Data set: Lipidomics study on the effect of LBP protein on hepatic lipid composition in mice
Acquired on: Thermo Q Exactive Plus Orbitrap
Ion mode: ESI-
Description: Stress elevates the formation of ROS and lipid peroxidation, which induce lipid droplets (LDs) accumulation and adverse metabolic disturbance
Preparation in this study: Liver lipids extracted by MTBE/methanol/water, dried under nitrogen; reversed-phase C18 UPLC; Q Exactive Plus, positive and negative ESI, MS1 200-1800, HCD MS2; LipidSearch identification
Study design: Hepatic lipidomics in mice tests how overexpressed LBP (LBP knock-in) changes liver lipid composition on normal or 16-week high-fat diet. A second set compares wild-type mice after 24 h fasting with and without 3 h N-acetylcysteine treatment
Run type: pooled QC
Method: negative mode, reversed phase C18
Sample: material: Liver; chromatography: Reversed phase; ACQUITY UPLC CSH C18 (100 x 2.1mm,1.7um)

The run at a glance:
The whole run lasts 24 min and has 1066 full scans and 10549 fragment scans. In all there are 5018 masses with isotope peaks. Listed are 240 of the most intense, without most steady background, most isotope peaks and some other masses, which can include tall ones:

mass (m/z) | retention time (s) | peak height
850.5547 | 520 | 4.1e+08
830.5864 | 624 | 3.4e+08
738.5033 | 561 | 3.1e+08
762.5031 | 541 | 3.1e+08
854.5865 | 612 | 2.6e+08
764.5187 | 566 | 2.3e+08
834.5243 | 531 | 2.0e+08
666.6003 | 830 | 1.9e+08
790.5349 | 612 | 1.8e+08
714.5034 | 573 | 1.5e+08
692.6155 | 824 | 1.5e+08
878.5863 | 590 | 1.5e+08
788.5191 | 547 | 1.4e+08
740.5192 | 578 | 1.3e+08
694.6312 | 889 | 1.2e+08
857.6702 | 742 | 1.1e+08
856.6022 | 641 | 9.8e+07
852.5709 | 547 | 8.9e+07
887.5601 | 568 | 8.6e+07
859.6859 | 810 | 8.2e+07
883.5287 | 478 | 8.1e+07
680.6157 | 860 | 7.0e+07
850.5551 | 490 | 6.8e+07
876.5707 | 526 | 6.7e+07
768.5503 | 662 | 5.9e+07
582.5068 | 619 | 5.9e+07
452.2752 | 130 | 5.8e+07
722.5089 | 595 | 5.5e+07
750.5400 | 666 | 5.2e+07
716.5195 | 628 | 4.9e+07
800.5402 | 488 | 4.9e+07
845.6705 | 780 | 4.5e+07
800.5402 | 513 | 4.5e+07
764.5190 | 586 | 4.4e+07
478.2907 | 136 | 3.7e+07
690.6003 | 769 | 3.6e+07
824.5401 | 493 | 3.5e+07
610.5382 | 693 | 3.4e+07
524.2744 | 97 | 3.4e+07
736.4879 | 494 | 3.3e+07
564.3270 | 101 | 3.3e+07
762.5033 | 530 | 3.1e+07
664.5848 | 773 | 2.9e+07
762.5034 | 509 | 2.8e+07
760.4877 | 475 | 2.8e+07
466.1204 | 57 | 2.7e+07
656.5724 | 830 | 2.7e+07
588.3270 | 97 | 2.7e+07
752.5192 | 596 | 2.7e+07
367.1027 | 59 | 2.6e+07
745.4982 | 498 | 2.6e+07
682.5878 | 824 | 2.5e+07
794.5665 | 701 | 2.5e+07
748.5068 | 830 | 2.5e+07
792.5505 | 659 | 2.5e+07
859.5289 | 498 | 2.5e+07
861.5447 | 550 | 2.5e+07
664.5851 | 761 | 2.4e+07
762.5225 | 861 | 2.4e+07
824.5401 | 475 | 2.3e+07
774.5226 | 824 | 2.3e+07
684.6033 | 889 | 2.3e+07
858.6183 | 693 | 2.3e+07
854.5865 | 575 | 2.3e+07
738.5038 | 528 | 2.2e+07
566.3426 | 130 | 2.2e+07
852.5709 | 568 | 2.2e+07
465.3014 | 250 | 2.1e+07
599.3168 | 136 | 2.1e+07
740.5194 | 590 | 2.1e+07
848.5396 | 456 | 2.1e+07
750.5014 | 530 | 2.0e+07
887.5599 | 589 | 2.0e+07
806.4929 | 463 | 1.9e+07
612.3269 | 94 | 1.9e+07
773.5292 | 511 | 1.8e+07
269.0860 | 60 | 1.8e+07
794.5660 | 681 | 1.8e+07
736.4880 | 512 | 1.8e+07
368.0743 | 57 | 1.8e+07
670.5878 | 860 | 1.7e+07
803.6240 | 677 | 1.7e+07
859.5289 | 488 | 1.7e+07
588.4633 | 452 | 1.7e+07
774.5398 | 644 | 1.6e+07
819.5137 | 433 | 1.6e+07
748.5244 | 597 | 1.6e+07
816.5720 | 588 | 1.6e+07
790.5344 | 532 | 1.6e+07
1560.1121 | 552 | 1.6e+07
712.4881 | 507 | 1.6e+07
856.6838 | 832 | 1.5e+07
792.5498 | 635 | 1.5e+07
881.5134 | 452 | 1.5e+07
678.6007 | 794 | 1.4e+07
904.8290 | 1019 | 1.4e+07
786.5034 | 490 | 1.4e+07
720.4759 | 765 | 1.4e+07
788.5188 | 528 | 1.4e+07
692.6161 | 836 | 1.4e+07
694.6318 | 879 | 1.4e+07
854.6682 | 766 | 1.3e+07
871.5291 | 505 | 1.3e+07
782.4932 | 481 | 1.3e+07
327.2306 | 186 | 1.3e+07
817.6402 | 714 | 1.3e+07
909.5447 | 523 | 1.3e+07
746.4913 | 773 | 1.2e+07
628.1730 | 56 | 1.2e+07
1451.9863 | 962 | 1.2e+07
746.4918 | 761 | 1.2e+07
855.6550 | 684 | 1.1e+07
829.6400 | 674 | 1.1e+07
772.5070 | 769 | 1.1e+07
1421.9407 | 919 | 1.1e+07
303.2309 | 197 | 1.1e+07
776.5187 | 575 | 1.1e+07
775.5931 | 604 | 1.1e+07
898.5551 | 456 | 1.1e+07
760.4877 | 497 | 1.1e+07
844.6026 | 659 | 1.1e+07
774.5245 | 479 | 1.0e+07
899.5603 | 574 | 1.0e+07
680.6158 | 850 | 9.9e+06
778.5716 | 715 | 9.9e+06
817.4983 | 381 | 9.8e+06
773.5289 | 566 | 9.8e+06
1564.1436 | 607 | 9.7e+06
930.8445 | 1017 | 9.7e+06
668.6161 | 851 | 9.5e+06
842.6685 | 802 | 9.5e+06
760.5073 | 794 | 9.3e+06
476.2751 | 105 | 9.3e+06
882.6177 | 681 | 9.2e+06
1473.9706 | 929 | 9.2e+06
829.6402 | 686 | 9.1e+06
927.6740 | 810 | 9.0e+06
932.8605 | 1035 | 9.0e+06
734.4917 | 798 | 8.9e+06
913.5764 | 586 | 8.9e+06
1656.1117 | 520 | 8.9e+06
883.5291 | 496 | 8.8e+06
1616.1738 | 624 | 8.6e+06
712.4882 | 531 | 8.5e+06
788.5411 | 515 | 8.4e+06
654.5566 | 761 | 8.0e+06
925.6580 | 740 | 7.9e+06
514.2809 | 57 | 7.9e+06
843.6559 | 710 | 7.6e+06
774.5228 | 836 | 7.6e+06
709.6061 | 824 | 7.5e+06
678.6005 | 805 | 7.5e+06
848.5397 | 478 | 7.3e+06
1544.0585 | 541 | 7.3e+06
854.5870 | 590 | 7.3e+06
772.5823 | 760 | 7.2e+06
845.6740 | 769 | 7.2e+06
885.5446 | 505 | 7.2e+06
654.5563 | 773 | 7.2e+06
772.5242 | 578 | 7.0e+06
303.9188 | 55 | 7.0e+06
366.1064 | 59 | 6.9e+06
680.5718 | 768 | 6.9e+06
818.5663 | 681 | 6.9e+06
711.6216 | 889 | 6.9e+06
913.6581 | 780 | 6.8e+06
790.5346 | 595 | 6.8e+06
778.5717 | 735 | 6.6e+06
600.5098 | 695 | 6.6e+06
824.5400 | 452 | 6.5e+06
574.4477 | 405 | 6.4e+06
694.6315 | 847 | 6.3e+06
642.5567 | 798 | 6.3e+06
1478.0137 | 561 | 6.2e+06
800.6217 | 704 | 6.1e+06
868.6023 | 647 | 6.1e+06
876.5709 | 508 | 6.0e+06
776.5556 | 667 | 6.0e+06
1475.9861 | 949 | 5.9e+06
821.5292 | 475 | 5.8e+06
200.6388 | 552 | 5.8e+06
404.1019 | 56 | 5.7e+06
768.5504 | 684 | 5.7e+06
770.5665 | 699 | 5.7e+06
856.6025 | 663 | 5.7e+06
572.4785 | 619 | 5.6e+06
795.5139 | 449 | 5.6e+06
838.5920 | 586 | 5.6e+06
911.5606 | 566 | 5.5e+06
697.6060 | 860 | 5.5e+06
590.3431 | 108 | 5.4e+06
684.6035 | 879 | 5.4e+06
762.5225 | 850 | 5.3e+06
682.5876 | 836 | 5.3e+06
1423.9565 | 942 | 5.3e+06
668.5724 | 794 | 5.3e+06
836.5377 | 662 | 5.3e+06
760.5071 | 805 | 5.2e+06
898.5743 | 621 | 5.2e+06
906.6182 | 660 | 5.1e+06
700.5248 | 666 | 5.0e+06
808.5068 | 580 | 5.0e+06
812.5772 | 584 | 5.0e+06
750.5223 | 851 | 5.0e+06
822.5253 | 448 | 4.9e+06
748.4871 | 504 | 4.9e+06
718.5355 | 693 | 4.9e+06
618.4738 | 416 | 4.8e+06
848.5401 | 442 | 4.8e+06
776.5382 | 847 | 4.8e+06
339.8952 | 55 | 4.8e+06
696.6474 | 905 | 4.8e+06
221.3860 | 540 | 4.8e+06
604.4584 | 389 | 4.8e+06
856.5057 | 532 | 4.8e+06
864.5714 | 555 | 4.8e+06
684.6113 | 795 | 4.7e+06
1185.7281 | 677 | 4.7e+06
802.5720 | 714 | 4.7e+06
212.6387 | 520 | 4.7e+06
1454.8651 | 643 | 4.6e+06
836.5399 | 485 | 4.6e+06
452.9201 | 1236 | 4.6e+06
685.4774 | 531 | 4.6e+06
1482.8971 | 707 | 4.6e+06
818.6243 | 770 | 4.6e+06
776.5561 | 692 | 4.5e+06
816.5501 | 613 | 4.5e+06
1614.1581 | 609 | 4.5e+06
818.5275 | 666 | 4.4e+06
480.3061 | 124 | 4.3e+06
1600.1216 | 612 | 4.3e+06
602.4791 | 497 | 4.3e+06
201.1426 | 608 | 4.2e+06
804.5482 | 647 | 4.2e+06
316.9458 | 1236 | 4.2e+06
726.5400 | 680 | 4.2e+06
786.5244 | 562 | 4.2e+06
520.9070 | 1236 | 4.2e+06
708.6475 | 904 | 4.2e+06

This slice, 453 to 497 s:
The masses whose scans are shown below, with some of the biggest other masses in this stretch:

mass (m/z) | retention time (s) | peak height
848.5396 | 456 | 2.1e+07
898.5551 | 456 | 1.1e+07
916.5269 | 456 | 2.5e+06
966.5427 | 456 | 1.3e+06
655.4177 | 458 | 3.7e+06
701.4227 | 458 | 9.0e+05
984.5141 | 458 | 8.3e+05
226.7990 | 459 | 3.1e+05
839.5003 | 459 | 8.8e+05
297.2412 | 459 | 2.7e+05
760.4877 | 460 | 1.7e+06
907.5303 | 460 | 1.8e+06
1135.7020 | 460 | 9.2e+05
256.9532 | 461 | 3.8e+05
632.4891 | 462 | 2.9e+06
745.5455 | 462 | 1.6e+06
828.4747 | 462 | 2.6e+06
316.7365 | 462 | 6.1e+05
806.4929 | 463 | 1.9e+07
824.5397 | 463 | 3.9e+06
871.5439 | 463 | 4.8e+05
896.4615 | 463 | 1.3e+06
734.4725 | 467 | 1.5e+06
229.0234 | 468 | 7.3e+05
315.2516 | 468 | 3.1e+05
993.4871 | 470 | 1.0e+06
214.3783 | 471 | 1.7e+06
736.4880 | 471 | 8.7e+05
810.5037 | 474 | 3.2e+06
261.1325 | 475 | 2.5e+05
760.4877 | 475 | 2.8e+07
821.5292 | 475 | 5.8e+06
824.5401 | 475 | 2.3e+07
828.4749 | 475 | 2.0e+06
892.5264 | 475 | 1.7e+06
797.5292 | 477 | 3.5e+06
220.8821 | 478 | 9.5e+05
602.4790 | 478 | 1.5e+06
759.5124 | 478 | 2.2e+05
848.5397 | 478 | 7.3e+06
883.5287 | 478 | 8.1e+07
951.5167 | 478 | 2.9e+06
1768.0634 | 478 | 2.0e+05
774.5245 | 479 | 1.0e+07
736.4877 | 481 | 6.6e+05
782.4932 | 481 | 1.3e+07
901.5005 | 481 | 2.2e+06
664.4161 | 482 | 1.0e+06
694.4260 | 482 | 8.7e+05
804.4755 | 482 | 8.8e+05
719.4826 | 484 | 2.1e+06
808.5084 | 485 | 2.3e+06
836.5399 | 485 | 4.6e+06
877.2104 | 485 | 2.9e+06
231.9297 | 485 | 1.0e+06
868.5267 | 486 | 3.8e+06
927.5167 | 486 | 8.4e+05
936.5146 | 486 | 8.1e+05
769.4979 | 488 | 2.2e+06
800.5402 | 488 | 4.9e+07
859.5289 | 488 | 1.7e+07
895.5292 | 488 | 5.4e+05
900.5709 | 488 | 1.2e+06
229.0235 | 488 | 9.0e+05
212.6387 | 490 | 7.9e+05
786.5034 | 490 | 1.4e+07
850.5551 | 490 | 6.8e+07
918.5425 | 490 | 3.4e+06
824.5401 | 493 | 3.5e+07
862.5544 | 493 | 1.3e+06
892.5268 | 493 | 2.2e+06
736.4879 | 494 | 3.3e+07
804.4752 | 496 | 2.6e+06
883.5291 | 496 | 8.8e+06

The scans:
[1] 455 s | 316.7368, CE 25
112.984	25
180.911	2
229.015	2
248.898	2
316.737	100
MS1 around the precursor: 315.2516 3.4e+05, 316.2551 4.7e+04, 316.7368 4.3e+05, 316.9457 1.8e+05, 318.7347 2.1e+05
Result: Reads as inorganic or metal-containing ion.

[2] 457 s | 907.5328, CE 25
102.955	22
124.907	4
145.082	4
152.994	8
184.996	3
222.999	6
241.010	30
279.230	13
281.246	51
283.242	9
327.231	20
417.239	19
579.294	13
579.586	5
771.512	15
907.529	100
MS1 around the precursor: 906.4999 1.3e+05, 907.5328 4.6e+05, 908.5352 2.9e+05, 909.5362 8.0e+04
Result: Ion formula C49H80O13P-; adduct and structure open. Likely class: Glycerophospholipids.
Peak formulas, by exact mass:
  907.529 C49H80O13P- precursor
  771.512 C42H76O10P-
  417.239 C21H38O6P-
  327.231 C22H31O2-
  283.242 C21H31-
  281.246 C18H33O2-
  279.230 C18H31O2-
  241.010 C6H10O8P-
  222.999 C6H8O7P-
  152.994 C3H6O5P-

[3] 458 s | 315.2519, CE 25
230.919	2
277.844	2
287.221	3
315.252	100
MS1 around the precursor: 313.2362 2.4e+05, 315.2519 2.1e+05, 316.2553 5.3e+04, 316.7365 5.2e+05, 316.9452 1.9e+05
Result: Best ion formula, uncertain: C18H35O4-.

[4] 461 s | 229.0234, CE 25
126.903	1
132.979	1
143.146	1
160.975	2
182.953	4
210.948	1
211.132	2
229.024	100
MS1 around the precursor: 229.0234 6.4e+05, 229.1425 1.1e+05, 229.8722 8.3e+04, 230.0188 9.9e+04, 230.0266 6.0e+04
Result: Reads as inorganic or metal-containing ion.

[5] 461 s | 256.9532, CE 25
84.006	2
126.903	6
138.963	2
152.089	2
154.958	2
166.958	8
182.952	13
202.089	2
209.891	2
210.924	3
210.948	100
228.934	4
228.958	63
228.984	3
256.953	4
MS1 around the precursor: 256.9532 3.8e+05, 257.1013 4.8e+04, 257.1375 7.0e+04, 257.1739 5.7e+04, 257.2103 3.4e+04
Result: Reads as inorganic or metal-containing ion.

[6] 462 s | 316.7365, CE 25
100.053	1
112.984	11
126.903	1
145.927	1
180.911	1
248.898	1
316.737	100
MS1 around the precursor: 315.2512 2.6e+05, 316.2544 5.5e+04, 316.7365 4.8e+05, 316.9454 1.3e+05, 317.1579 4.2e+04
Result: Reads as inorganic or metal-containing ion.

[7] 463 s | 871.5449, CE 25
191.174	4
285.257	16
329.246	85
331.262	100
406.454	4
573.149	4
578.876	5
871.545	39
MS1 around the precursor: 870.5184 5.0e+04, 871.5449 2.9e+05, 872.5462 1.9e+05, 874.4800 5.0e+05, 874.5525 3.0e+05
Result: Ion formula C50H80O10P-; adduct and structure open. Likely class: Glycerophospholipids.
Peak formulas, by exact mass:
  871.545 C50H80O10P- precursor
  331.262 C22H35O2-
  329.246 C22H33O2-
  285.257 C21H33-

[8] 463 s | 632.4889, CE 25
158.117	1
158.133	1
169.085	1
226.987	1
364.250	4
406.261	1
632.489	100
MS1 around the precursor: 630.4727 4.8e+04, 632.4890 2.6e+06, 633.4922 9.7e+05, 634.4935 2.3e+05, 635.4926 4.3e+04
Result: Candidate ion formulas, none certain: C35H70NO6S-, score 0.42.

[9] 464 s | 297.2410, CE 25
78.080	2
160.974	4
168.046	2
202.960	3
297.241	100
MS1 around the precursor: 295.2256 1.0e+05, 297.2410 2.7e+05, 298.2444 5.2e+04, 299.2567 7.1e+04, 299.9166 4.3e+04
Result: Best ion formula, uncertain: C18H33O3-. This scan alone may not settle the call.

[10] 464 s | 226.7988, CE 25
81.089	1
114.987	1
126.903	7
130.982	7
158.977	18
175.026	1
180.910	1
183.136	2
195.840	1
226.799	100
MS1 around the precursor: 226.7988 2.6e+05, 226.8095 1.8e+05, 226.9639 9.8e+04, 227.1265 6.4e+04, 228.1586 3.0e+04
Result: Reads as inorganic or metal-containing ion. The spectrum may be mixed.

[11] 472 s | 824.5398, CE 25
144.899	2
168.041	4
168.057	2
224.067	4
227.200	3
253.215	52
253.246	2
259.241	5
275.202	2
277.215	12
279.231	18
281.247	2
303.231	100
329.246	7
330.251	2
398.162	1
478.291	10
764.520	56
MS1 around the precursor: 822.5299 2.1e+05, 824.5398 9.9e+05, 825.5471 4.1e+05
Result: [M+HCOO]- of PC 16:1_20:4, C44H78NO8P (rule-based lipid annotation). Double-bond positions are not determined.
Peak formulas, by exact mass:
  764.520 C43H75NO8P- loss of C2H4O2
  478.291 C23H45NO7P-
  329.246 C22H33O2-
  303.231 C20H31O2-
  279.231 C18H31O2-
  277.215 C18H29O2-
  259.241 C19H31-
  253.215 C16H29O2-

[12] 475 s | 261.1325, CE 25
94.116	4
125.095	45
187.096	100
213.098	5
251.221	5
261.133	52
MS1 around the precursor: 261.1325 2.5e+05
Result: Ion formula C12H21O6-; adduct and structure open.
Peak formulas, by exact mass:
  261.133 C12H21O6- precursor
  187.096 C9H15O4- loss of C3H6O2
  125.095 C8H13O-

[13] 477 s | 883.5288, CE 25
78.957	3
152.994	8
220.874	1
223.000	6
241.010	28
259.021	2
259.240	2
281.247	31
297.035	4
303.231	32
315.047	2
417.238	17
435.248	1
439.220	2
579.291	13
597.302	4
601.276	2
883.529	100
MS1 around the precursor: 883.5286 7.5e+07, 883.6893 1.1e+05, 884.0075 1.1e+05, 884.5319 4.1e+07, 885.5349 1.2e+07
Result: Lipid: PI 18:1_20:4 (C47H81O13P, [M-H]-). Chain lengths come from the fragments; sn-positions and double-bond positions are open.
Peak formulas, by exact mass:
  883.529 C47H80O13P- precursor
  579.291 C27H48O11P-
  417.238 C21H38O6P-
  303.231 C20H31O2-
  297.035 C9H14O9P-
  281.247 C18H33O2-
  259.240 C19H31-
  259.021 C6H12O9P-
  241.010 C6H10O8P-
  223.000 C6H8O7P-
  152.994 C3H6O5P-

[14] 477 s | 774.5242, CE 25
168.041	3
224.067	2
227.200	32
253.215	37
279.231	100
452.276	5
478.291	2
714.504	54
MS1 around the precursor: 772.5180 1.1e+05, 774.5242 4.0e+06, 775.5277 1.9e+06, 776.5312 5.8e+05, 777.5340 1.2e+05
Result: PC 32:2, C40H76NO8P, [M+HCOO]-; phosphatidylcholine by its class-specific fragments. Only the total of carbons and double bonds is known.
Peak formulas, by exact mass:
  714.504 C39H73NO8P- loss of C2H4O2
  279.231 C18H31O2-
  253.215 C16H29O2-
  227.200 C14H27O2-

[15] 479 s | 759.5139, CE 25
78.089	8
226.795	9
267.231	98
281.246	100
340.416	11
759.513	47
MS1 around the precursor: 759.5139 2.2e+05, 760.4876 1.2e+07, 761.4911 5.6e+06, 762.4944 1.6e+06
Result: Ion C41H76O10P-, likely [M-H]- of C41H77O10P; structure open. Likely class: Glycerophospholipids.
Peak formulas, by exact mass:
  759.513 C41H76O10P- precursor
  281.246 C18H33O2-
  267.231 C17H31O2-

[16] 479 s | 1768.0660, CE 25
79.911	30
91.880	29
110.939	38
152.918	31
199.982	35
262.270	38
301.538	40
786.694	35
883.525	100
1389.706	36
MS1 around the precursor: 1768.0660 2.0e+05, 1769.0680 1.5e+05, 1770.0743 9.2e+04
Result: Comes out with scan 13, and together they fit one molecule, C47H81O13P, as [M-H]- there and [2M-H]- here. So this ion is probably C94H161O26P2-.

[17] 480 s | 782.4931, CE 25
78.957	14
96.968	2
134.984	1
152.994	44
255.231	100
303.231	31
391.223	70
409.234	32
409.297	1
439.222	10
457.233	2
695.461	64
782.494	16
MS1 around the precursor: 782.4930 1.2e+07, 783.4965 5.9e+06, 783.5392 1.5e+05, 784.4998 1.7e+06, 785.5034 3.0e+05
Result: [M-H]- of PS 16:0_20:4, C42H74NO10P (rule-based lipid annotation). Chain lengths come from the fragments; sn-positions and double-bond positions are open.
Peak formulas, by exact mass:
  782.494 C42H73NO10P- precursor
  695.461 C39H68O8P- loss of C3H5NO2
  439.222 C23H36O6P-
  409.234 C19H38O7P-
  391.223 C19H36O6P-
  303.231 C20H31O2-
  255.231 C16H31O2-
  152.994 C3H6O5P-

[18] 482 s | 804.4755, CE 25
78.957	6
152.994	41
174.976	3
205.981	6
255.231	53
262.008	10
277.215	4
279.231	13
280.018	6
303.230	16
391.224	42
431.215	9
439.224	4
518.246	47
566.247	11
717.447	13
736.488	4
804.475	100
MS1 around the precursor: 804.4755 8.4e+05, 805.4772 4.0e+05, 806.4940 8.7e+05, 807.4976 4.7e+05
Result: Appears at about the same time as scan 17, and the two masses fit one molecule, C42H74NO10P, as [M-H]- there and [M+Na-2H]- here. From this scan alone: [M-H]- of PS 18:3_20:4, C44H72NO10P (rule-based lipid annotation). Double-bond positions are not determined.
Peak formulas, by exact mass:
  804.475 C44H71NO10P- precursor
  566.247 C28H41NO9P-
  439.224 C30H31O3-
  391.224 C19H36O6P-
  303.230 C20H31O2-
  279.231 C18H31O2-
  277.215 C18H29O2-
  255.231 C16H31O2-
  152.994 C3H6O5P-

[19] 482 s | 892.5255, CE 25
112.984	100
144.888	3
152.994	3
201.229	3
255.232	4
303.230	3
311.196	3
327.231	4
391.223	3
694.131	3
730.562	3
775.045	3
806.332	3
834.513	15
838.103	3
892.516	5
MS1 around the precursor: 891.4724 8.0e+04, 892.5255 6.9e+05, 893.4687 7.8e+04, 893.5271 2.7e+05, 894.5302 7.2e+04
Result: Elutes with scan 11, and together they fit one molecule, C44H78NO8P, as [M+HCOO]- there and [M+HCOO+HCOONa]- here. The ion is then C46H80NNaO12P-.
Peak formulas, by exact mass:
  892.516 C46H80NNaO12P- precursor
  255.232 C16H31O2-
  112.984 C2H2NaO4-

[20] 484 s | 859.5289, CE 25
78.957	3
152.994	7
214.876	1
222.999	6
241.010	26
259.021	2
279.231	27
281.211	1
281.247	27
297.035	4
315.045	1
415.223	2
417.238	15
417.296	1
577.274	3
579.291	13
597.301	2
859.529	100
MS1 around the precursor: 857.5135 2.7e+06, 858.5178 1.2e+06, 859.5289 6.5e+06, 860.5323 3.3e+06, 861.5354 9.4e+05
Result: Lipid: PI 18:1_18:2 (C45H81O13P, [M-H]-).
Peak formulas, by exact mass:
  859.529 C45H80O13P- precursor
  597.301 C27H50O12P-
  579.291 C27H48O11P-
  577.274 C27H46O11P-
  417.238 C21H38O6P-
  415.223 C21H36O6P-
  297.035 C9H14O9P-
  281.247 C18H33O2-
  279.231 C18H31O2-
  259.021 C6H12O9P-
  241.010 C6H10O8P-
  222.999 C6H8O7P-
  152.994 C3H6O5P-

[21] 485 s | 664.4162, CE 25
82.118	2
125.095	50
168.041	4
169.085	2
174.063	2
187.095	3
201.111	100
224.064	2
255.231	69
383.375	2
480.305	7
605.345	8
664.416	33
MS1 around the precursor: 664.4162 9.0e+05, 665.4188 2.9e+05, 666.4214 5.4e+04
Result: Ion C33H63NO10P-, likely [M-H]- of C33H64NO10P; structure open. Likely class: Glycerophospholipids.
Peak formulas, by exact mass:
  664.416 C33H63NO10P- precursor
  480.305 C23H47NO7P-
  255.231 C16H31O2-
  201.111 C10H17O4-
  125.095 C8H13O-

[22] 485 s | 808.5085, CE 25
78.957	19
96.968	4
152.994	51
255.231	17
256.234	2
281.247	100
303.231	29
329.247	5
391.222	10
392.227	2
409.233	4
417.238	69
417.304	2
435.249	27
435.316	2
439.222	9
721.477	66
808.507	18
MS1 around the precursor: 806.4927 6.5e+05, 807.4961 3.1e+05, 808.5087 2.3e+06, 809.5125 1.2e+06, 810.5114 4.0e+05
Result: Lipid: PS 18:1_20:4 (C44H76NO10P, [M-H]-). Double-bond positions are not determined.
Peak formulas, by exact mass:
  808.507 C44H75NO10P- precursor
  721.477 C41H70O8P- loss of C3H5NO2
  439.222 C23H36O6P-
  435.249 C21H40O7P-
  417.238 C21H38O6P-
  391.222 C19H36O6P-
  303.231 C20H31O2-
  281.247 C18H33O2-
  255.231 C16H31O2-
  152.994 C3H6O5P-

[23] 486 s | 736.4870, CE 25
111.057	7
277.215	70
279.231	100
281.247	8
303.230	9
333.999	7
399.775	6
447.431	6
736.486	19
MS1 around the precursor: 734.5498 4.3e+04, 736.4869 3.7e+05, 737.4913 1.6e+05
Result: A weak lead: PE 36:5, C41H72NO8P, [M-H]-.
Peak formulas, by exact mass:
  736.486 C41H71NO8P- precursor
  303.230 C20H31O2-
  281.247 C18H33O2-
  279.231 C18H31O2-
  277.215 C18H29O2-

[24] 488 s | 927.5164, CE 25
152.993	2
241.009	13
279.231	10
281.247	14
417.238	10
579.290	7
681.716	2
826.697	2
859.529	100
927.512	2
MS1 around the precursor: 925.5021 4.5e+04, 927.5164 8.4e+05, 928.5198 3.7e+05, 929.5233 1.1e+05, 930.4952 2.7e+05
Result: Elutes with scan 20, and together they fit one molecule, C45H81O13P, as [M-H]- there and [M-H+HCOONa]- here. A weak lead: PI 36:3, C45H81O13P, [M-H+HCOONa]-. Another ion of the same compound would help confirm this.
Peak formulas, by exact mass:
  927.512 C46H81NaO15P- precursor
  859.529 C45H80O13P- loss of CHNaO2
  579.290 C27H48O11P-
  281.247 C18H33O2-
  279.231 C18H31O2-

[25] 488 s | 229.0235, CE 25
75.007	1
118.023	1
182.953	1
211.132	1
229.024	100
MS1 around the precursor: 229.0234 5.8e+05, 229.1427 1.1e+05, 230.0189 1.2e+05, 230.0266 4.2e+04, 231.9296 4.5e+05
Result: Reads as inorganic or metal-containing ion. This scan alone may not settle the call.

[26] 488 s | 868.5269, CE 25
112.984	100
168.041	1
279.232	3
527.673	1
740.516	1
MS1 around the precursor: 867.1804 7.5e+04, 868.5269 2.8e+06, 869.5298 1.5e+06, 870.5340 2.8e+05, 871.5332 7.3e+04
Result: Ion formula C44H80NNaO12P-; adduct and structure open. Another ion of the same compound would help confirm this.
Peak formulas, by exact mass:
  112.984 C2H2NaO4-

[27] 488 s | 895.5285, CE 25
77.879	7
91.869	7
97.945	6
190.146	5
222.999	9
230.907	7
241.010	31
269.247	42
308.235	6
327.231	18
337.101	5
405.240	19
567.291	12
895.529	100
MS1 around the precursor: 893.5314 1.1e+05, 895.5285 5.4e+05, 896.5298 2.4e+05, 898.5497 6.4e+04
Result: Level 3: PI 17:0_22:6 | C48H81O13P | [M-H]-.
Peak formulas, by exact mass:
  895.529 C48H80O13P- precursor
  567.291 C26H48O11P-
  405.240 C27H33O3-
  327.231 C22H31O2-
  269.247 C17H33O2-
  241.010 C6H10O8P-
  222.999 C6H8O7P-

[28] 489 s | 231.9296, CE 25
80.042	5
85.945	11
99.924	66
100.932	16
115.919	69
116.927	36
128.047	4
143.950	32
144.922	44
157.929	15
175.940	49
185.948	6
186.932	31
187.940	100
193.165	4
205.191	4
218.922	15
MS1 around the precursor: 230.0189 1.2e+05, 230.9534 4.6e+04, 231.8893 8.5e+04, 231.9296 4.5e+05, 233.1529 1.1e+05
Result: Reads as inorganic or metal-containing ion.

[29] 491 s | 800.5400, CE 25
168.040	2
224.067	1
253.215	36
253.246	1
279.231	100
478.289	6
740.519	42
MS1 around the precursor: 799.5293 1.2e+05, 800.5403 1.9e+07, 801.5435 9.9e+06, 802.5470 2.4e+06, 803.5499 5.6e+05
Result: Lipid: PC 16:1_18:2 (C42H78NO8P, [M+HCOO]-). Double-bond positions are not determined.
Peak formulas, by exact mass:
  740.519 C41H75NO8P- loss of C2H4O2
  478.289 C23H45NO7P-
  279.231 C18H31O2-
  253.215 C16H29O2-

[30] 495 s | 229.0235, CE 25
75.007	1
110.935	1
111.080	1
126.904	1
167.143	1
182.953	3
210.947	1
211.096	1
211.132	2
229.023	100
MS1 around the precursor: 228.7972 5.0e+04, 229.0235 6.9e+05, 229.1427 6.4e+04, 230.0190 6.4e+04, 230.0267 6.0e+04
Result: Reads as inorganic or metal-containing ion.

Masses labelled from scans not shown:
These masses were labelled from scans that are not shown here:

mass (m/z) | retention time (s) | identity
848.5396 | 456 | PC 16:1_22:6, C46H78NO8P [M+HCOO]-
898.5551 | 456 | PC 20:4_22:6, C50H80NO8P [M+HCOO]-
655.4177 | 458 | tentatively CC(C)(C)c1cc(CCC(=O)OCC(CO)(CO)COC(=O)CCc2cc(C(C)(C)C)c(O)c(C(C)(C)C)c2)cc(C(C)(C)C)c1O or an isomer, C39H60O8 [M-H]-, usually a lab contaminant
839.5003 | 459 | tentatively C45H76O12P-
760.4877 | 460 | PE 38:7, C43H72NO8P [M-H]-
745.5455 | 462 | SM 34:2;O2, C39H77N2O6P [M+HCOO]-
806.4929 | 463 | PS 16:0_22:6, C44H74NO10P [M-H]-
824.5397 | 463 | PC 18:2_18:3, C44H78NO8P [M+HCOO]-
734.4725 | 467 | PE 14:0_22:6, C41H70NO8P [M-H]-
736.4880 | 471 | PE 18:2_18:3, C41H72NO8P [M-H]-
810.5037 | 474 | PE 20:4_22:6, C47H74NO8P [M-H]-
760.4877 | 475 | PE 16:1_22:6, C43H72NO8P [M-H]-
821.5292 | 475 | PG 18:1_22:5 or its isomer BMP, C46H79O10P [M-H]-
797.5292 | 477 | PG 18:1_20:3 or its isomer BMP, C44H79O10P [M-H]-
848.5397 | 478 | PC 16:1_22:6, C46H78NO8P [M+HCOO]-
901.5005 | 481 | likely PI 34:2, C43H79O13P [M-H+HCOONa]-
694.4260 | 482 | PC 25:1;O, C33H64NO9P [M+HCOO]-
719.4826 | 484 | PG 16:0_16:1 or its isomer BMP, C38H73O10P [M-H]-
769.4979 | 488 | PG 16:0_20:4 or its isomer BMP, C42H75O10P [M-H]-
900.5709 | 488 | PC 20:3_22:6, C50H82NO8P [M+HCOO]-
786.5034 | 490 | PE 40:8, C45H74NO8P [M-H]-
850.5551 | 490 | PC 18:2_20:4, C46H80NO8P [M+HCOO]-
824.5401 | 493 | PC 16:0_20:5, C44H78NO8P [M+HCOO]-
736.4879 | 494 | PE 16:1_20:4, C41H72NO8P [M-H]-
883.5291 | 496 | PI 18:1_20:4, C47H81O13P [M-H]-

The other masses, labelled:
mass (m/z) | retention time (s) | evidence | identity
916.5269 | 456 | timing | probably [M+HCOO+HCOONa]- of the molecule that gives 848.5396 (PC 16:1_22:6)
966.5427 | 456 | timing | probably [M+HCOO+HCOONa]- of the molecule that gives 898.5551 (PC 20:4_22:6)
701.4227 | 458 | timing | probably [M+HCOO]- of the molecule that gives 655.4177 (C39H60O8), usually a lab contaminant
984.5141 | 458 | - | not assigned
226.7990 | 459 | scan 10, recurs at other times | probably an inorganic or metal-containing ion (perhaps background, or a peak's tail)
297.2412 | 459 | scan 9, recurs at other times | tentatively C18H33O3- (perhaps background, or a peak's tail)
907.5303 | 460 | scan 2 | C49H80O13P-
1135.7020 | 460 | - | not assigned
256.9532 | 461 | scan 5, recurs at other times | probably an inorganic or metal-containing ion (perhaps background, or a peak's tail)
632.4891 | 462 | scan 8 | not assigned
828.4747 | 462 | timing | probably [M+Na-2H]- of the molecule that gives 806.4929 (PS 16:0_22:6)
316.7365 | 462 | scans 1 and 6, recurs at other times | probably an inorganic or metal-containing ion (perhaps background, or a peak's tail)
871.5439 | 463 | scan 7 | C50H80O10P-
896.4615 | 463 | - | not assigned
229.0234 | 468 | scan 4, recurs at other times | probably an inorganic or metal-containing ion (perhaps background, or a peak's tail)
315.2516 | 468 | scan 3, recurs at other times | tentatively C18H35O4- (perhaps background, or a peak's tail)
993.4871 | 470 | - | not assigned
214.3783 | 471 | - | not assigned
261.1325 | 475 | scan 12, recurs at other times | C12H21O6- (perhaps background, or a peak's tail)
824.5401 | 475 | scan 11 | PC 16:1_20:4, C44H78NO8P [M+HCOO]-
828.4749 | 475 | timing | probably [M-H+HCOONa]- of the molecule that gives 760.4877 (PE 16:1_22:6)
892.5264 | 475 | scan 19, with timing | probably [M+HCOO+HCOONa]- of the molecule that gives 824.5401 (PC 16:1_20:4)
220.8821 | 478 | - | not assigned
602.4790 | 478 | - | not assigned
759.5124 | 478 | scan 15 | probably C41H77O10P [M-H]-
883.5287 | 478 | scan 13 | PI 18:1_20:4, C47H81O13P [M-H]-
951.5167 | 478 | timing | probably [M-H+HCOONa]- of the molecule that gives 883.5287 (PI 18:1_20:4)
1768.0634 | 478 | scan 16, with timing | probably [2M-H]- of the molecule that gives 883.5287 (PI 18:1_20:4)
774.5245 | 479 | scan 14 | PC 32:2, C40H76NO8P [M+HCOO]-
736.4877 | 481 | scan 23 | tentatively PE 36:5, C41H72NO8P [M-H]-
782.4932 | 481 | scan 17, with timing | PS 16:0_20:4, C42H74NO10P [M-H]-, though it may just be [M+HCOO]- of the molecule that gives 736.4877 (tentatively PE 36:5)
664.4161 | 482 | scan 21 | probably C33H64NO10P [M-H]-
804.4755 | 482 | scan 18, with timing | PS 18:3_20:4, C44H72NO10P [M-H]-, though it may just be [M+Na-2H]- of the molecule that gives 782.4932 (PS 16:0_20:4)
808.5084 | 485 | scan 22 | PS 18:1_20:4, C44H76NO10P [M-H]-
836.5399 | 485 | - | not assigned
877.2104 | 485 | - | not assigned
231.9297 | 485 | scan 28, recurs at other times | probably an inorganic or metal-containing ion (perhaps background, or a peak's tail)
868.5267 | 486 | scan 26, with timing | probably [M+HCOO+HCOONa]- of the molecule that gives 800.5402 (PC 16:1_18:2)
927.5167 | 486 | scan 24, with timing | probably [M-H+HCOONa]- of the molecule that gives 859.5289 (PI 18:1_18:2)
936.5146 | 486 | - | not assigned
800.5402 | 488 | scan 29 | PC 16:1_18:2, C42H78NO8P [M+HCOO]-
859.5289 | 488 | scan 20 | PI 18:1_18:2, C45H81O13P [M-H]-
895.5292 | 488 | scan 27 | PI 17:0_22:6, C48H81O13P [M-H]-
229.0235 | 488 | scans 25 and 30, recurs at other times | probably an inorganic or metal-containing ion (perhaps background, or a peak's tail)
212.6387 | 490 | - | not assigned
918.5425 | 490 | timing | probably [M+HCOO+HCOONa]- of the molecule that gives 850.5551 (PC 18:2_20:4)
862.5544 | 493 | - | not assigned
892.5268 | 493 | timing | probably [M+HCOO+HCOONa]- of the molecule that gives 824.5401 (PC 16:0_20:5)
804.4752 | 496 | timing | probably [M-H+HCOONa]- of the molecule that gives 736.4879 (PE 16:1_20:4)

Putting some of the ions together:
- At 456 s, 2 masses probably come from one molecule, PC 16:1_22:6 (C46H78NO8P): 848.5396 [M+HCOO]- and 916.5269 [M+HCOO+HCOONa]-.
- At 456 s, 2 masses probably come from one molecule, PC 20:4_22:6 (C50H80NO8P): 898.5551 [M+HCOO]- and 966.5427 [M+HCOO+HCOONa]-.
- At 458 s, 2 masses probably come from one molecule, tentatively CC(C)(C)c1cc(CCC(=O)OCC(CO)(CO)COC(=O)CCc2cc(C(C)(C)C)c(O)c(C(C)(C)C)c2)cc(C(C)(C)C)c1O or an isomer (C39H60O8), usually a lab contaminant: 655.4177 [M-H]- and 701.4227 [M+HCOO]-.
- At 463 s, 2 masses probably come from one molecule, PS 16:0_22:6 (C44H74NO10P): 806.4929 [M-H]- and 828.4747 [M+Na-2H]-.
- At 475 s, 2 masses probably come from one molecule, PC 16:1_20:4 (C44H78NO8P): 824.5401 [M+HCOO]- and 892.5264 [M+HCOO+HCOONa]-.
- At 475 s, 2 masses probably come from one molecule, PE 16:1_22:6 (C43H72NO8P): 760.4877 [M-H]- and 828.4749 [M-H+HCOONa]-.
- At 478 s, 3 masses probably come from one molecule, PI 18:1_20:4 (C47H81O13P): 883.5287 [M-H]-, 951.5167 [M-H+HCOONa]- and 1768.0634 [2M-H]-.
- At 488 s, 2 masses probably come from one molecule, PC 16:1_18:2 (C42H78NO8P): 800.5402 [M+HCOO]- and 868.5267 [M+HCOO+HCOONa]-.
- At 488 s, 2 masses probably come from one molecule, PI 18:1_18:2 (C45H81O13P): 859.5289 [M-H]- and 927.5167 [M-H+HCOONa]-.
- At 490 s, 2 masses probably come from one molecule, PC 18:2_20:4 (C46H80NO8P): 850.5551 [M+HCOO]- and 918.5425 [M+HCOO+HCOONa]-.
- At 493 s, 2 masses probably come from one molecule, PC 16:0_20:5 (C44H78NO8P): 824.5401 [M+HCOO]- and 892.5268 [M+HCOO+HCOONa]-.
- At 494 s, 2 masses probably come from one molecule, PE 16:1_20:4 (C41H72NO8P): 736.4879 [M-H]- and 804.4752 [M-H+HCOONa]-.